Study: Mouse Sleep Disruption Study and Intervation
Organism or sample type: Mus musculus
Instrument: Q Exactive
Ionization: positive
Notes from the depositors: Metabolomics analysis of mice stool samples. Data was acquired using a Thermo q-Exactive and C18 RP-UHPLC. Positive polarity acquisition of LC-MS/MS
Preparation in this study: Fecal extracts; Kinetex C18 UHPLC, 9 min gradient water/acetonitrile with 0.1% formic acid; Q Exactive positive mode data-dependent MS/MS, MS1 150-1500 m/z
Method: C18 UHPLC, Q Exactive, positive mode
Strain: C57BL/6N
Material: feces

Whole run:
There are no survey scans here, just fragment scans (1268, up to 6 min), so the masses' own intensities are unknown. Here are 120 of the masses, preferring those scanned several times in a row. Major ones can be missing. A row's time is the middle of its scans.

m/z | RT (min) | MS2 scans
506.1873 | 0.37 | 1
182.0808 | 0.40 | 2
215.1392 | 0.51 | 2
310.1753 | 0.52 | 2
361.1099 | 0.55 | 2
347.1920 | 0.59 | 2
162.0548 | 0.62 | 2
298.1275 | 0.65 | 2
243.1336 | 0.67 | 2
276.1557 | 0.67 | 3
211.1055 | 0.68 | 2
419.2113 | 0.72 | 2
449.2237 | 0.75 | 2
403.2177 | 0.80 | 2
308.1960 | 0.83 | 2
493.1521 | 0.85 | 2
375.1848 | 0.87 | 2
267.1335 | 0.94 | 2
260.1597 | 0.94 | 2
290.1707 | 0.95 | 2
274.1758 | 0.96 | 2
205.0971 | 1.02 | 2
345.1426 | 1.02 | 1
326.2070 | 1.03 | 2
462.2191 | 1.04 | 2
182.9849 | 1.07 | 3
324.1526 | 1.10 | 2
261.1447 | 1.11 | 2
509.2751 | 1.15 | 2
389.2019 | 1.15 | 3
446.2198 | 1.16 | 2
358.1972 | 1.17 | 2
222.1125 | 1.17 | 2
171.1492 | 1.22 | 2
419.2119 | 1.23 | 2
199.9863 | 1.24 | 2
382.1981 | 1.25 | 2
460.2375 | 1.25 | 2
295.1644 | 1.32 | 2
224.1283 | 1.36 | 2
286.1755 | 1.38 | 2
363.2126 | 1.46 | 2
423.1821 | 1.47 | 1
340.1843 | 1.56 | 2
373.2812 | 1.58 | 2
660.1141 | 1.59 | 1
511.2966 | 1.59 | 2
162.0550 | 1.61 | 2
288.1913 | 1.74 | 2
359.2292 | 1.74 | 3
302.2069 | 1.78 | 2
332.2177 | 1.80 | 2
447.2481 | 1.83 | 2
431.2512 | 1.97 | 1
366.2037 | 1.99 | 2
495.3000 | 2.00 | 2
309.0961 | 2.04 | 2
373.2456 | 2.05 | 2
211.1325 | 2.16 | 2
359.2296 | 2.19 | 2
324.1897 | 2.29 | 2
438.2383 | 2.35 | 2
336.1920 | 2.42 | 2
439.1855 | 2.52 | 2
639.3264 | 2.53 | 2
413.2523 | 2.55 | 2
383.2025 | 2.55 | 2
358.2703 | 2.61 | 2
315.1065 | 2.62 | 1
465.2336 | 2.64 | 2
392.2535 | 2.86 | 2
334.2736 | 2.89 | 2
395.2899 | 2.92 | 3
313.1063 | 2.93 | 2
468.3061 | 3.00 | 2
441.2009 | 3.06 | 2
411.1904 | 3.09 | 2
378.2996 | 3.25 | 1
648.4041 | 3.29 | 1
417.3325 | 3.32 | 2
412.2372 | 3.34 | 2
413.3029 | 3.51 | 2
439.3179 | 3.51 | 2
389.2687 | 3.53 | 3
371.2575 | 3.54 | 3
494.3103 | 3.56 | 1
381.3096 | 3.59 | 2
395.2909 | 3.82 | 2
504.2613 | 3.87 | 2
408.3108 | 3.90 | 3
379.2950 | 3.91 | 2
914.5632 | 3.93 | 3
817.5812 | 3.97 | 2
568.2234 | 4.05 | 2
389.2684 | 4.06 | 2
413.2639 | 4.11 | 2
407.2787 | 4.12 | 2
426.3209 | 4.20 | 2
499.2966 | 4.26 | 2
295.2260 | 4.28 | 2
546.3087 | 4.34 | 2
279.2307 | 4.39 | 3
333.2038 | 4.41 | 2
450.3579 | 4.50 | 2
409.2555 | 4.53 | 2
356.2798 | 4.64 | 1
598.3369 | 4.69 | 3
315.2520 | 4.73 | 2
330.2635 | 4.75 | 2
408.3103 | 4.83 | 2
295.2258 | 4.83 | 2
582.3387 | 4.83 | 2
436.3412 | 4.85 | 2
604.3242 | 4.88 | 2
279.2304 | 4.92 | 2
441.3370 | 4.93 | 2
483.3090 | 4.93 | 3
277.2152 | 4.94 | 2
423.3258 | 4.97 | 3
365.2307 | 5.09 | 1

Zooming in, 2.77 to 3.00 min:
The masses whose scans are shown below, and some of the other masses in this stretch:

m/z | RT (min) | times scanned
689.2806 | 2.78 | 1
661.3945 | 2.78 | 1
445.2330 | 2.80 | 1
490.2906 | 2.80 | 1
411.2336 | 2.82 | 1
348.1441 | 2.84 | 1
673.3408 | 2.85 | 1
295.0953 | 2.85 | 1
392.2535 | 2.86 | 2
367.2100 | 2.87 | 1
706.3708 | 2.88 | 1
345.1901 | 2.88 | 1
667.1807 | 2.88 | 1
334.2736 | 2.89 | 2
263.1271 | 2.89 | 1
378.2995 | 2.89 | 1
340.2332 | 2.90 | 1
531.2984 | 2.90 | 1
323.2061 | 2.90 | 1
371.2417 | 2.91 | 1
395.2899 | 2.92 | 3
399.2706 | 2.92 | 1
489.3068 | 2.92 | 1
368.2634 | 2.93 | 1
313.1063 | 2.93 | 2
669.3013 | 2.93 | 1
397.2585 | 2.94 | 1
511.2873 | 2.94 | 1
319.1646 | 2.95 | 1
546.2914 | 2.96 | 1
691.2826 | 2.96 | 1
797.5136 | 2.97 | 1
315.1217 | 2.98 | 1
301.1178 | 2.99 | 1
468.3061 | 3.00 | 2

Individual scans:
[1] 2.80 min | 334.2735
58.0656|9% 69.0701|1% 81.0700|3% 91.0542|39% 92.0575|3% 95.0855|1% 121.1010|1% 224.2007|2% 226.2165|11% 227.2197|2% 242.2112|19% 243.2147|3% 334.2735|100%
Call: Ion C21H36NO2+, likely [M]+ of C21H36NO2; structure open.
Structure candidates for C21H36NO2 [M]+, most likely first:
- C[N+](C)(CCCCCCCCCCCC(=O)O)Cc1ccccc1 (in silico) (22%)
- not listed (78%)
Peak formulas, by exact mass:
- 58.0656 = C3H8N+
- 81.0700 = C6H9+
- 91.0542 = C7H7+
- 224.2007 = C14H26NO+ (C7H10O lost)
- 226.2165 = C14H28NO+ (C7H8O lost)
- 242.2112 = C14H28NO2+ (C7H8 lost)
- 334.2735 = C21H36NO2+ precursor

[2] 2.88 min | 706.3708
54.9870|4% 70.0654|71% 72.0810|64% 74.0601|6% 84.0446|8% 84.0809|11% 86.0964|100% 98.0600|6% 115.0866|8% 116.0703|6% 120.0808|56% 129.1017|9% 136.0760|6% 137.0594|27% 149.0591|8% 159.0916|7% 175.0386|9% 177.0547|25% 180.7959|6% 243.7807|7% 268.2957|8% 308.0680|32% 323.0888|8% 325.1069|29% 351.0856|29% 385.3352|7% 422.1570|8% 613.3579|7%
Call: Tentative composition C40H48N7O5+.
Peak formulas, by exact mass:
- 70.0654 = C4H8N+
- 72.0810 = C4H10N+
- 74.0601 = C3H8NO+
- 84.0446 = C4H6NO+
- 84.0809 = C5H10N+
- 86.0964 = C5H12N+
- 98.0600 = C5H8NO+
- 115.0866 = C5H11N2O+
- 116.0703 = C5H10NO2+
- 120.0808 = C8H10N+
- 129.1017 = C6H13N2O+
- 136.0760 = C8H10NO+
- 137.0594 = C8H9O2+
- 149.0591 = C9H9O2+
- 159.0916 = C10H11N2+
- 175.0386 = C10H7O3+
- 177.0547 = C10H9O3+
- 323.0888 = C15H11N6O3+
- 422.1570 = C20H20N7O4+

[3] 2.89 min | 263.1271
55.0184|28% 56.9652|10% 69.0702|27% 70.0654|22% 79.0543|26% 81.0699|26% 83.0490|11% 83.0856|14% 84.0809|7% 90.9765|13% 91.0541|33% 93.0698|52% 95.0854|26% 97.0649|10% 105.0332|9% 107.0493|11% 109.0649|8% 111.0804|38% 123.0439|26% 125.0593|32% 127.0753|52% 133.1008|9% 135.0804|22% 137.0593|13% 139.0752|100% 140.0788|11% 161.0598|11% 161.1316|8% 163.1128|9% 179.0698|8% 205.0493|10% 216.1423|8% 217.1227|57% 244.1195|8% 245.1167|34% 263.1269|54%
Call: Precursor ion composition C15H19O4+; no structure assigned.
Peak formulas, by exact mass:
- 55.0184 = C3H3O+
- 69.0702 = C5H9+ (C10H10O4 lost)
- 79.0543 = C6H7+ (C9H12O4 lost)
- 81.0699 = C6H9+ (C9H10O4 lost)
- 83.0490 = C5H7O+ (C10H12O3 lost)
- 83.0856 = C6H11+ (C9H8O4 lost)
- 91.0541 = C7H7+ (C8H12O4 lost)
- 93.0698 = C7H9+ (C8H10O4 lost)
- 95.0854 = C7H11+ (C8H8O4 lost)
- 97.0649 = C6H9O+ (C9H10O3 lost)
- 105.0332 = C7H5O+ (C8H14O3 lost)
- 107.0493 = C7H7O+ (C8H12O3 lost)
- 109.0649 = C7H9O+ (C8H10O3 lost)
- 111.0804 = C7H11O+ (C8H8O3 lost)
- 123.0439 = C7H7O2+ (C8H12O2 lost)
- 125.0593 = C7H9O2+ (C8H10O2 lost)
- 127.0753 = C7H11O2+ (C8H8O2 lost)
- 133.1008 = C10H13+ (C5H6O4 lost)
- 135.0804 = C9H11O+ (C6H8O3 lost)
- 137.0593 = C8H9O2+ (C7H10O2 lost)
- 139.0752 = C8H11O2+ (C7H8O2 lost)
- 161.0598 = C10H9O2+ (C5H10O2 lost)
- 161.1316 = C12H17+ (C3H2O4 lost)
- 179.0698 = C10H11O3+ (C5H8O lost)
- 205.0493 = C11H9O4+ (C4H10 lost)
- 217.1227 = C14H17O2+ (CH2O2 lost)
- 245.1167 = C15H17O3+ (H2O lost)
- 263.1269 = C15H19O4+ precursor

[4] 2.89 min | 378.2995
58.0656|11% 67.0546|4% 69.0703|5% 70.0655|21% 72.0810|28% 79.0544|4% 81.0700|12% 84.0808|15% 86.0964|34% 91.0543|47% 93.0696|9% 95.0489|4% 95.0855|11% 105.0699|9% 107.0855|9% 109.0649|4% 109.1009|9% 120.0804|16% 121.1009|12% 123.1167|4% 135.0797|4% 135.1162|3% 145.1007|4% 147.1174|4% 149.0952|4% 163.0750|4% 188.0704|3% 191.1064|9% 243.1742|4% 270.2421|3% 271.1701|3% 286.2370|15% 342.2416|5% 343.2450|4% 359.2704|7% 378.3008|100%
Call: Ion formula C23H40NO3+; adduct and structure open.
Structure candidates for C23H40NO3 [M]+, most likely first:
- C[N+](C)(CCCCCCCCCCCCC(O)C(=O)O)Cc1ccccc1 (in silico) (18%)
- not listed (82%)
Peak formulas, by exact mass:
- 58.0656 = C3H8N+
- 67.0546 = C5H7+
- 69.0703 = C5H9+
- 70.0655 = C4H8N+
- 72.0810 = C4H10N+
- 79.0544 = C6H7+
- 81.0700 = C6H9+
- 84.0808 = C5H10N+
- 86.0964 = C5H12N+
- 91.0543 = C7H7+
- 93.0696 = C7H9+
- 95.0489 = C6H7O+
- 95.0855 = C7H11+
- 105.0699 = C8H9+
- 107.0855 = C8H11+
- 109.0649 = C7H9O+
- 109.1009 = C8H13+
- 120.0804 = C8H10N+
- 121.1009 = C9H13+
- 123.1167 = C9H15+
- 135.0797 = C9H11O+
- 135.1162 = C10H15+
- 145.1007 = C11H13+
- 147.1174 = C11H15+
- 149.0952 = C10H13O+
- 163.0750 = C10H11O2+
- 191.1064 = C12H15O2+ (C11H25NO lost)
- 270.2421 = C16H32NO2+ (C7H8O lost)
- 286.2370 = C16H32NO3+ (C7H8 lost)
- 378.3008 = C23H40NO3+ precursor

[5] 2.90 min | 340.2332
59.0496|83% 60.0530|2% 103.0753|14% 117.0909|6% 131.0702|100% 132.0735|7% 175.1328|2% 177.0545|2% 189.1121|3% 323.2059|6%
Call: Ion C15H34NO7+, likely [M+NH4]+ of C15H30O7; structure open.
Structure candidates for C15H30O7 [M+NH4]+, most likely first:
- CC(O)COC(C)COC(C)COC(C)COC(C)C(=O)O (in silico) (17%)
- not listed (83%)
Peak formulas, by exact mass:
- 59.0496 = C3H7O+
- 103.0753 = C5H11O2+
- 117.0909 = C6H13O2+
- 131.0702 = C6H11O3+
- 323.2059 = C15H31O7+ (NH3 lost)

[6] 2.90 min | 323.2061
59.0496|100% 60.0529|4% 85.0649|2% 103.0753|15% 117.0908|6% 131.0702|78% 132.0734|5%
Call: Comes out with scan 5, and the two masses fit one molecule, C15H30O7, as [M+NH4]+ there and [M+H]+ here. That would make the ion C15H31O7+.
Peak formulas, by exact mass:
- 59.0496 = C3H7O+
- 117.0908 = C6H13O2+
- 131.0702 = C6H11O3+ (C9H20O4 lost)

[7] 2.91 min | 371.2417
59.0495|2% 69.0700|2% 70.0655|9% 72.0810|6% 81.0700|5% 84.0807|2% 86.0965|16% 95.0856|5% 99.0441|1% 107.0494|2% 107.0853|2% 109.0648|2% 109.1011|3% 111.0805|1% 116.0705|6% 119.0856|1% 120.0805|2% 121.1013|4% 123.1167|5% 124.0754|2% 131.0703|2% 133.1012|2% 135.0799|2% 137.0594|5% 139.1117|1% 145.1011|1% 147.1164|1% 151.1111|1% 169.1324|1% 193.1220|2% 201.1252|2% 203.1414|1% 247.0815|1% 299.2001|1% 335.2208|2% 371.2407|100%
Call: Mass differences fit 2 H2O to 335.2208. Fragments with one fitting formula: 147.1164 C11H15+, 145.1011 C11H13+, 139.1117 C9H15O+, 133.1012 C10H13+, 131.0703 C6H11O3+, 123.1167 C9H15+, 121.1013 C9H13+, 120.0805 C8H10N+, 119.0856 C9H11+, 116.0705 C5H10NO2+, 111.0805 C7H11O+, 109.1011 C8H13+, 107.0853 C8H11+, 107.0494 C7H7O+, 99.0441 C5H7O2+, 95.0856 C7H11+, 86.0965 C5H12N+, 84.0807 C5H10N+, 81.0700 C6H9+, 72.0810 C4H10N+, 70.0655 C4H8N+, 69.0700 C5H9+, 59.0495 C3H7O+.

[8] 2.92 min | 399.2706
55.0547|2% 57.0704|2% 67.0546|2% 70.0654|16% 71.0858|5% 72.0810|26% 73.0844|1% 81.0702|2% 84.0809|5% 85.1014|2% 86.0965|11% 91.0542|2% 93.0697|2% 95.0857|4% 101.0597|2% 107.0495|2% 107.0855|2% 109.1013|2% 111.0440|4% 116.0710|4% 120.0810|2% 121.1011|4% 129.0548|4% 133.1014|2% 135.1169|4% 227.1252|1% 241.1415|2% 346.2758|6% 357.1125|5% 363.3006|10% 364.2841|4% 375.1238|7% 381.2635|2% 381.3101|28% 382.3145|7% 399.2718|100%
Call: Fragments with one fitting formula: 135.1169 C10H15+, 133.1014 C10H13+, 129.0548 C6H9O3+, 121.1011 C9H13+, 120.0810 C8H10N+, 116.0710 C5H10NO2+, 109.1013 C8H13+, 107.0855 C8H11+, 107.0495 C7H7O+, 95.0857 C7H11+, 93.0697 C7H9+, 91.0542 C7H7+, 86.0965 C5H12N+, 85.1014 C6H13+, 84.0809 C5H10N+, 81.0702 C6H9+, 72.0810 C4H10N+, 71.0858 C5H11+, 70.0654 C4H8N+, 67.0546 C5H7+, 57.0704 C4H9+, 55.0547 C4H7+.

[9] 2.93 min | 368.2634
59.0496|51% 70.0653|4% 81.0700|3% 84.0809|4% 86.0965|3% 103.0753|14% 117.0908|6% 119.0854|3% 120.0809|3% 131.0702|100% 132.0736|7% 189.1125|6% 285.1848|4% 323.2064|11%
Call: Ion C17H38NO7+, likely [M+NH4]+ of C17H34O7; structure open. A better scan would help confirm this.
Peak formulas, by exact mass:
- 59.0496 = C3H7O+
- 103.0753 = C5H11O2+
- 117.0908 = C6H13O2+
- 131.0702 = C6H11O3+
- 189.1125 = C9H17O4+
- 323.2064 = C15H31O7+ (C2H7N lost)

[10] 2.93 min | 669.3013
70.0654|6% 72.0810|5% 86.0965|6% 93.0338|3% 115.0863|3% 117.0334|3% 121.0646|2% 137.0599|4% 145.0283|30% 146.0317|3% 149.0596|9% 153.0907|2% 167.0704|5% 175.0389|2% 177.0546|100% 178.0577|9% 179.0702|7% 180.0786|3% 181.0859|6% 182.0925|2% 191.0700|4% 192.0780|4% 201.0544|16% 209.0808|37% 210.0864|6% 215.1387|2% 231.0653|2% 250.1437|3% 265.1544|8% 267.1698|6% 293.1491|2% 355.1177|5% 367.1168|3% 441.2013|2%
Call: Tentative composition C35H45N2O11+.
Peak formulas, by exact mass:
- 70.0654 = C4H8N+
- 72.0810 = C4H10N+
- 86.0965 = C5H12N+
- 137.0599 = C8H9O2+
- 145.0283 = C9H5O2+
- 149.0596 = C9H9O2+
- 167.0704 = C9H11O3+
- 177.0546 = C10H9O3+
- 179.0702 = C10H11O3+
- 181.0859 = C10H13O3+
- 201.0544 = C12H9O3+
- 209.0808 = C11H13O4+
- 265.1544 = C14H21N2O3+
- 267.1698 = C14H23N2O3+
- 355.1177 = C20H19O6+

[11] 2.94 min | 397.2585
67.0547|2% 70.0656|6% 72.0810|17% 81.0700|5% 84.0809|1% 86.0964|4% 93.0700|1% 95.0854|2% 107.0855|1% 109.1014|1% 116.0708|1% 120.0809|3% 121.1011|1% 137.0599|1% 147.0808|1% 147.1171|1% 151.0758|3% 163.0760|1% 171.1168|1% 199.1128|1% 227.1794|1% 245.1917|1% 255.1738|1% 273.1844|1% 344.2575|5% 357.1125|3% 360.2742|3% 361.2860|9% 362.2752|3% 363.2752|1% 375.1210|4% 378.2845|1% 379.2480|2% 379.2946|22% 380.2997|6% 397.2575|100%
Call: Mass differences fit H2O to 379.2480. Fragments with one fitting formula: 171.1168 C13H15+, 121.1011 C9H13+, 120.0809 C8H10N+, 107.0855 C8H11+, 95.0854 C7H11+, 86.0964 C5H12N+, 84.0809 C5H10N+, 81.0700 C6H9+, 72.0810 C4H10N+, 70.0656 C4H8N+, 67.0547 C5H7+.

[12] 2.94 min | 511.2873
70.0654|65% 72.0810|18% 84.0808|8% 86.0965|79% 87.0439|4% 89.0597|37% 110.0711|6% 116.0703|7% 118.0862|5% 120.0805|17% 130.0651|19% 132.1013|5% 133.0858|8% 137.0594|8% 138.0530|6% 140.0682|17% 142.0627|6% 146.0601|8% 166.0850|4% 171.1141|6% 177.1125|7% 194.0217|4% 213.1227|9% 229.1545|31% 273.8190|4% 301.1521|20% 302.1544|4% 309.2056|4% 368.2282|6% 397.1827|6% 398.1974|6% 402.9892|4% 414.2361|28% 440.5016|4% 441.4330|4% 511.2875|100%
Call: Ion C26H40N4NaO5+, likely [M+Na]+ of C26H40N4O5; structure open.
Peak formulas, by exact mass:
- 70.0654 = C4H8N+
- 72.0810 = C4H10N+
- 84.0808 = C5H10N+
- 86.0965 = C5H12N+
- 87.0439 = C4H7O2+
- 110.0711 = C5H8N3+
- 116.0703 = C5H10NO2+
- 118.0862 = C5H12NO2+
- 120.0805 = C8H10N+
- 130.0651 = C9H8N+
- 132.1013 = C6H14NO2+
- 137.0594 = C8H9O2+
- 138.0530 = C5H9NNaO2+
- 140.0682 = C5H11NNaO2+
- 142.0627 = C8H9NNa+
- 146.0601 = C9H8NO+
- 213.1227 = C10H17N2O3+
- 229.1545 = C11H21N2O3+
- 397.1827 = C19H26N4NaO4+ (C7H14O lost)
- 398.1974 = C23H28NO5+
- 511.2875 = C26H40N4NaO5+ precursor

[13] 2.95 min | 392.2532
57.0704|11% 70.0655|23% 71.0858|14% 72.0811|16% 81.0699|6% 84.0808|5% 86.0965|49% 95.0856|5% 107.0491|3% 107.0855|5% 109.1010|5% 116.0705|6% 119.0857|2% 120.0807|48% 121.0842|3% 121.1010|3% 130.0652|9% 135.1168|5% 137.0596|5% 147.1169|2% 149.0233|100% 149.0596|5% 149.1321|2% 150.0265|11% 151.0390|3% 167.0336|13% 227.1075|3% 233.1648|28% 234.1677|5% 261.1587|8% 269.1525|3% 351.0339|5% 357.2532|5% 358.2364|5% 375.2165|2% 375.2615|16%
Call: Ion C21H34N3O4+, likely [M+H]+ of C21H33N3O4; structure open. A better scan would help confirm this.
Structure candidates for C21H33N3O4 [M+H]+, most likely first:
- Ile-Phe-Ile, CCC(C)C(N)C(=O)NC(Cc1ccccc1)C(=O)NC(C(=O)O)C(C)CC (8%)
- Leu-Phe-Ile, CCC(C)C(NC(=O)C(Cc1ccccc1)NC(=O)C(N)CC(C)C)C(=O)O (6%)
- Leu-Phe-Leu, CC(C)CC(N)C(=O)NC(Cc1ccccc1)C(=O)NC(CC(C)C)C(=O)O (5%)
- Ile-Phe-Leu, CCC(C)C(N)C(=O)NC(Cc1ccccc1)C(=O)NC(CC(C)C)C(=O)O (3%)
- not listed (78%)
Peak formulas, by exact mass:
- 57.0704 = C4H9+
- 70.0655 = C4H8N+
- 71.0858 = C5H11+
- 72.0811 = C4H10N+
- 81.0699 = C6H9+
- 84.0808 = C5H10N+
- 86.0965 = C5H12N+
- 95.0856 = C7H11+
- 107.0855 = C8H11+
- 109.1010 = C8H13+
- 116.0705 = C5H10NO2+
- 120.0807 = C8H10N+
- 130.0652 = C9H8N+
- 135.1168 = C10H15+
- 137.0596 = C8H9O2+
- 149.0233 = C8H5O3+
- 149.0596 = C9H9O2+
- 167.0336 = C8H7O4+
- 233.1648 = C14H21N2O+ (C7H13NO3 lost)
- 261.1587 = C15H21N2O2+ (C6H13NO2 lost)

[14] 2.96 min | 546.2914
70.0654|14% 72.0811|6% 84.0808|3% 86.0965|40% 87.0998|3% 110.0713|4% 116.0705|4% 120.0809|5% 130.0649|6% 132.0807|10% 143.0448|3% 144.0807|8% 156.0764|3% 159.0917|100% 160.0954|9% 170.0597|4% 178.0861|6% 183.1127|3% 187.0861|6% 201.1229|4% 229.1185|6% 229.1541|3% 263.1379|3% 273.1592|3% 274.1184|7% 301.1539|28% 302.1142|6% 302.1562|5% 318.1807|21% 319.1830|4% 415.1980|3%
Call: Ion C27H40N5O7+, likely [M+H]+ of C27H39N5O7; structure open. Class: Polypeptides.
Peak formulas, by exact mass:
- 70.0654 = C4H8N+
- 72.0811 = C4H10N+
- 86.0965 = C5H12N+
- 120.0809 = C8H10N+
- 130.0649 = C9H8N+
- 132.0807 = C9H10N+
- 144.0807 = C10H10N+
- 159.0917 = C10H11N2+
- 170.0597 = C11H8NO+
- 178.0861 = C10H12NO2+
- 187.0861 = C11H11N2O+
- 201.1229 = C9H17N2O3+
- 229.1185 = C10H17N2O4+
- 274.1184 = C14H16N3O3+
- 301.1539 = C17H21N2O3+
- 302.1142 = C15H16N3O4+
- 318.1807 = C17H24N3O3+

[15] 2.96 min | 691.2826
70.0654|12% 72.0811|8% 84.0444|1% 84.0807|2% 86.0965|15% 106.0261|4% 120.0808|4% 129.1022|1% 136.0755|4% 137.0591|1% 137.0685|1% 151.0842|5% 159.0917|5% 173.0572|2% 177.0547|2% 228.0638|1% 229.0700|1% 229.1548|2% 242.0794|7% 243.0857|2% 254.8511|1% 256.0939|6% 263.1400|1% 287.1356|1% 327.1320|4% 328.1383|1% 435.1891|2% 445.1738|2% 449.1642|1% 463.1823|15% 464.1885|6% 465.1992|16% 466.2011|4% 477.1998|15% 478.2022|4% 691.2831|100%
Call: Tentative composition C35H44N2NaO11+. This ion alone may not settle the call.
Peak formulas, by exact mass:
- 70.0654 = C4H8N+
- 72.0811 = C4H10N+
- 84.0444 = C4H6NO+
- 84.0807 = C5H10N+
- 86.0965 = C5H12N+
- 106.0261 = C4H5NNaO+
- 120.0808 = C8H10N+
- 129.1022 = C6H13N2O+
- 136.0755 = C8H10NO+
- 137.0591 = C8H9O2+
- 137.0685 = C5H10N2NaO+
- 151.0842 = C6H12N2NaO+
- 159.0917 = C10H11N2+
- 173.0572 = C9H10NaO2+
- 177.0547 = C10H9O3+
- 228.0638 = C11H11NNaO3+
- 229.0700 = C10H13O6+
- 229.1548 = C11H21N2O3+
- 242.0794 = C12H13NNaO3+
- 256.0939 = C13H15NNaO3+
- 287.1356 = C14H20N2NaO3+
- 463.1823 = C24H28N2NaO6+
- 691.2831 = C35H44N2NaO11+ precursor

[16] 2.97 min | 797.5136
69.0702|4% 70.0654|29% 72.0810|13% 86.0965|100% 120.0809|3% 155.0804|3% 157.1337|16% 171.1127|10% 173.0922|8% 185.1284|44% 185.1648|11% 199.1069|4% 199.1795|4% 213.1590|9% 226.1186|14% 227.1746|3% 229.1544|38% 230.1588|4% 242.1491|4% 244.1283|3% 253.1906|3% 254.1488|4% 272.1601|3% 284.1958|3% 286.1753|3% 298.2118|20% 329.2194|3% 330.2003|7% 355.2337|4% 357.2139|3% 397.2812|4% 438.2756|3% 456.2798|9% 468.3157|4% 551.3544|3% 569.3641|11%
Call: Ion C38H69N8O10+, likely [M+H]+ of C38H68N8O10; structure open.
Peak formulas, by exact mass:
- 70.0654 = C4H8N+
- 72.0810 = C4H10N+
- 86.0965 = C5H12N+
- 157.1337 = C8H17N2O+
- 171.1127 = C8H15N2O2+
- 173.0922 = C7H13N2O3+
- 185.1284 = C9H17N2O2+
- 185.1648 = C10H21N2O+
- 213.1590 = C11H21N2O2+
- 226.1186 = C10H16N3O3+
- 229.1544 = C11H21N2O3+
- 242.1491 = C11H20N3O3+
- 254.1488 = C12H20N3O3+
- 298.2118 = C15H28N3O3+

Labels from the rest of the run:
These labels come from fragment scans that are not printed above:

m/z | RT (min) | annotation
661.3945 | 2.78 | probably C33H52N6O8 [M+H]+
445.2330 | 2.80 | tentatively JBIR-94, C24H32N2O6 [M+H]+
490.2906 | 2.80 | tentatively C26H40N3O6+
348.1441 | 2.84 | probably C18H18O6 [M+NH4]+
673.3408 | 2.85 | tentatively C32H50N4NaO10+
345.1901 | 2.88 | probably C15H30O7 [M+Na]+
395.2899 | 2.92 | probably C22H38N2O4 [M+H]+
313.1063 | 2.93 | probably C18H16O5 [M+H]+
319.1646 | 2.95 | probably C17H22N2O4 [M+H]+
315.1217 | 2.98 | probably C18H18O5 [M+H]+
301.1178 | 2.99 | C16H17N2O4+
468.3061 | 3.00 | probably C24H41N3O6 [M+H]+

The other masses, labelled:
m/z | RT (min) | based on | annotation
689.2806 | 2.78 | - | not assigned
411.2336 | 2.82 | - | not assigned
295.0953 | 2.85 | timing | probably [M+H-H2O]+ of the molecule that gives 313.1063 (C18H16O5)
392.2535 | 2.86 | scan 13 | probably C21H33N3O4 [M+H]+
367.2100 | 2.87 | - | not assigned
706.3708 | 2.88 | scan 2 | tentatively C40H48N7O5+
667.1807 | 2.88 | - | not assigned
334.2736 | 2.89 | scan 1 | probably C21H36NO2 [M]+
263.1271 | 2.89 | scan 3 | C15H19O4+
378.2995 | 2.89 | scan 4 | C23H40NO3+
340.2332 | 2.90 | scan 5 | probably C15H30O7 [M+NH4]+
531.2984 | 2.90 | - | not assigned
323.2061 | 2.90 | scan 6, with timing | probably [M+H]+ of the molecule that gives 340.2332 (C15H30O7)
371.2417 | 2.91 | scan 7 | not assigned
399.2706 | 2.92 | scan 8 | not assigned
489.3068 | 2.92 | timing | probably [M+H]+ of the molecule that gives 511.2873 (C26H40N4O5)
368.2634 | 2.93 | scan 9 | probably C17H34O7 [M+NH4]+
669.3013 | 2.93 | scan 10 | tentatively C35H45N2O11+
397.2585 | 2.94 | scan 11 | not assigned
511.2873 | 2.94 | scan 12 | probably C26H40N4O5 [M+Na]+
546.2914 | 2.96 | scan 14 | probably C27H39N5O7 [M+H]+
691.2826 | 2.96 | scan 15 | tentatively C35H44N2NaO11+
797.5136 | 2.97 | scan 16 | probably C38H68N8O10 [M+H]+

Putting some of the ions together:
- At 2.90 min, 2 masses probably come from one molecule, C15H30O7: 340.2332 [M+NH4]+ and 323.2061 [M+H]+.
- At 2.93 min, 2 masses probably come from one molecule, C18H16O5: 313.1063 [M+H]+ and 295.0953 [M+H-H2O]+.
- At 2.94 min, 2 masses probably come from one molecule, C26H40N4O5: 511.2873 [M+Na]+ and 489.3068 [M+H]+.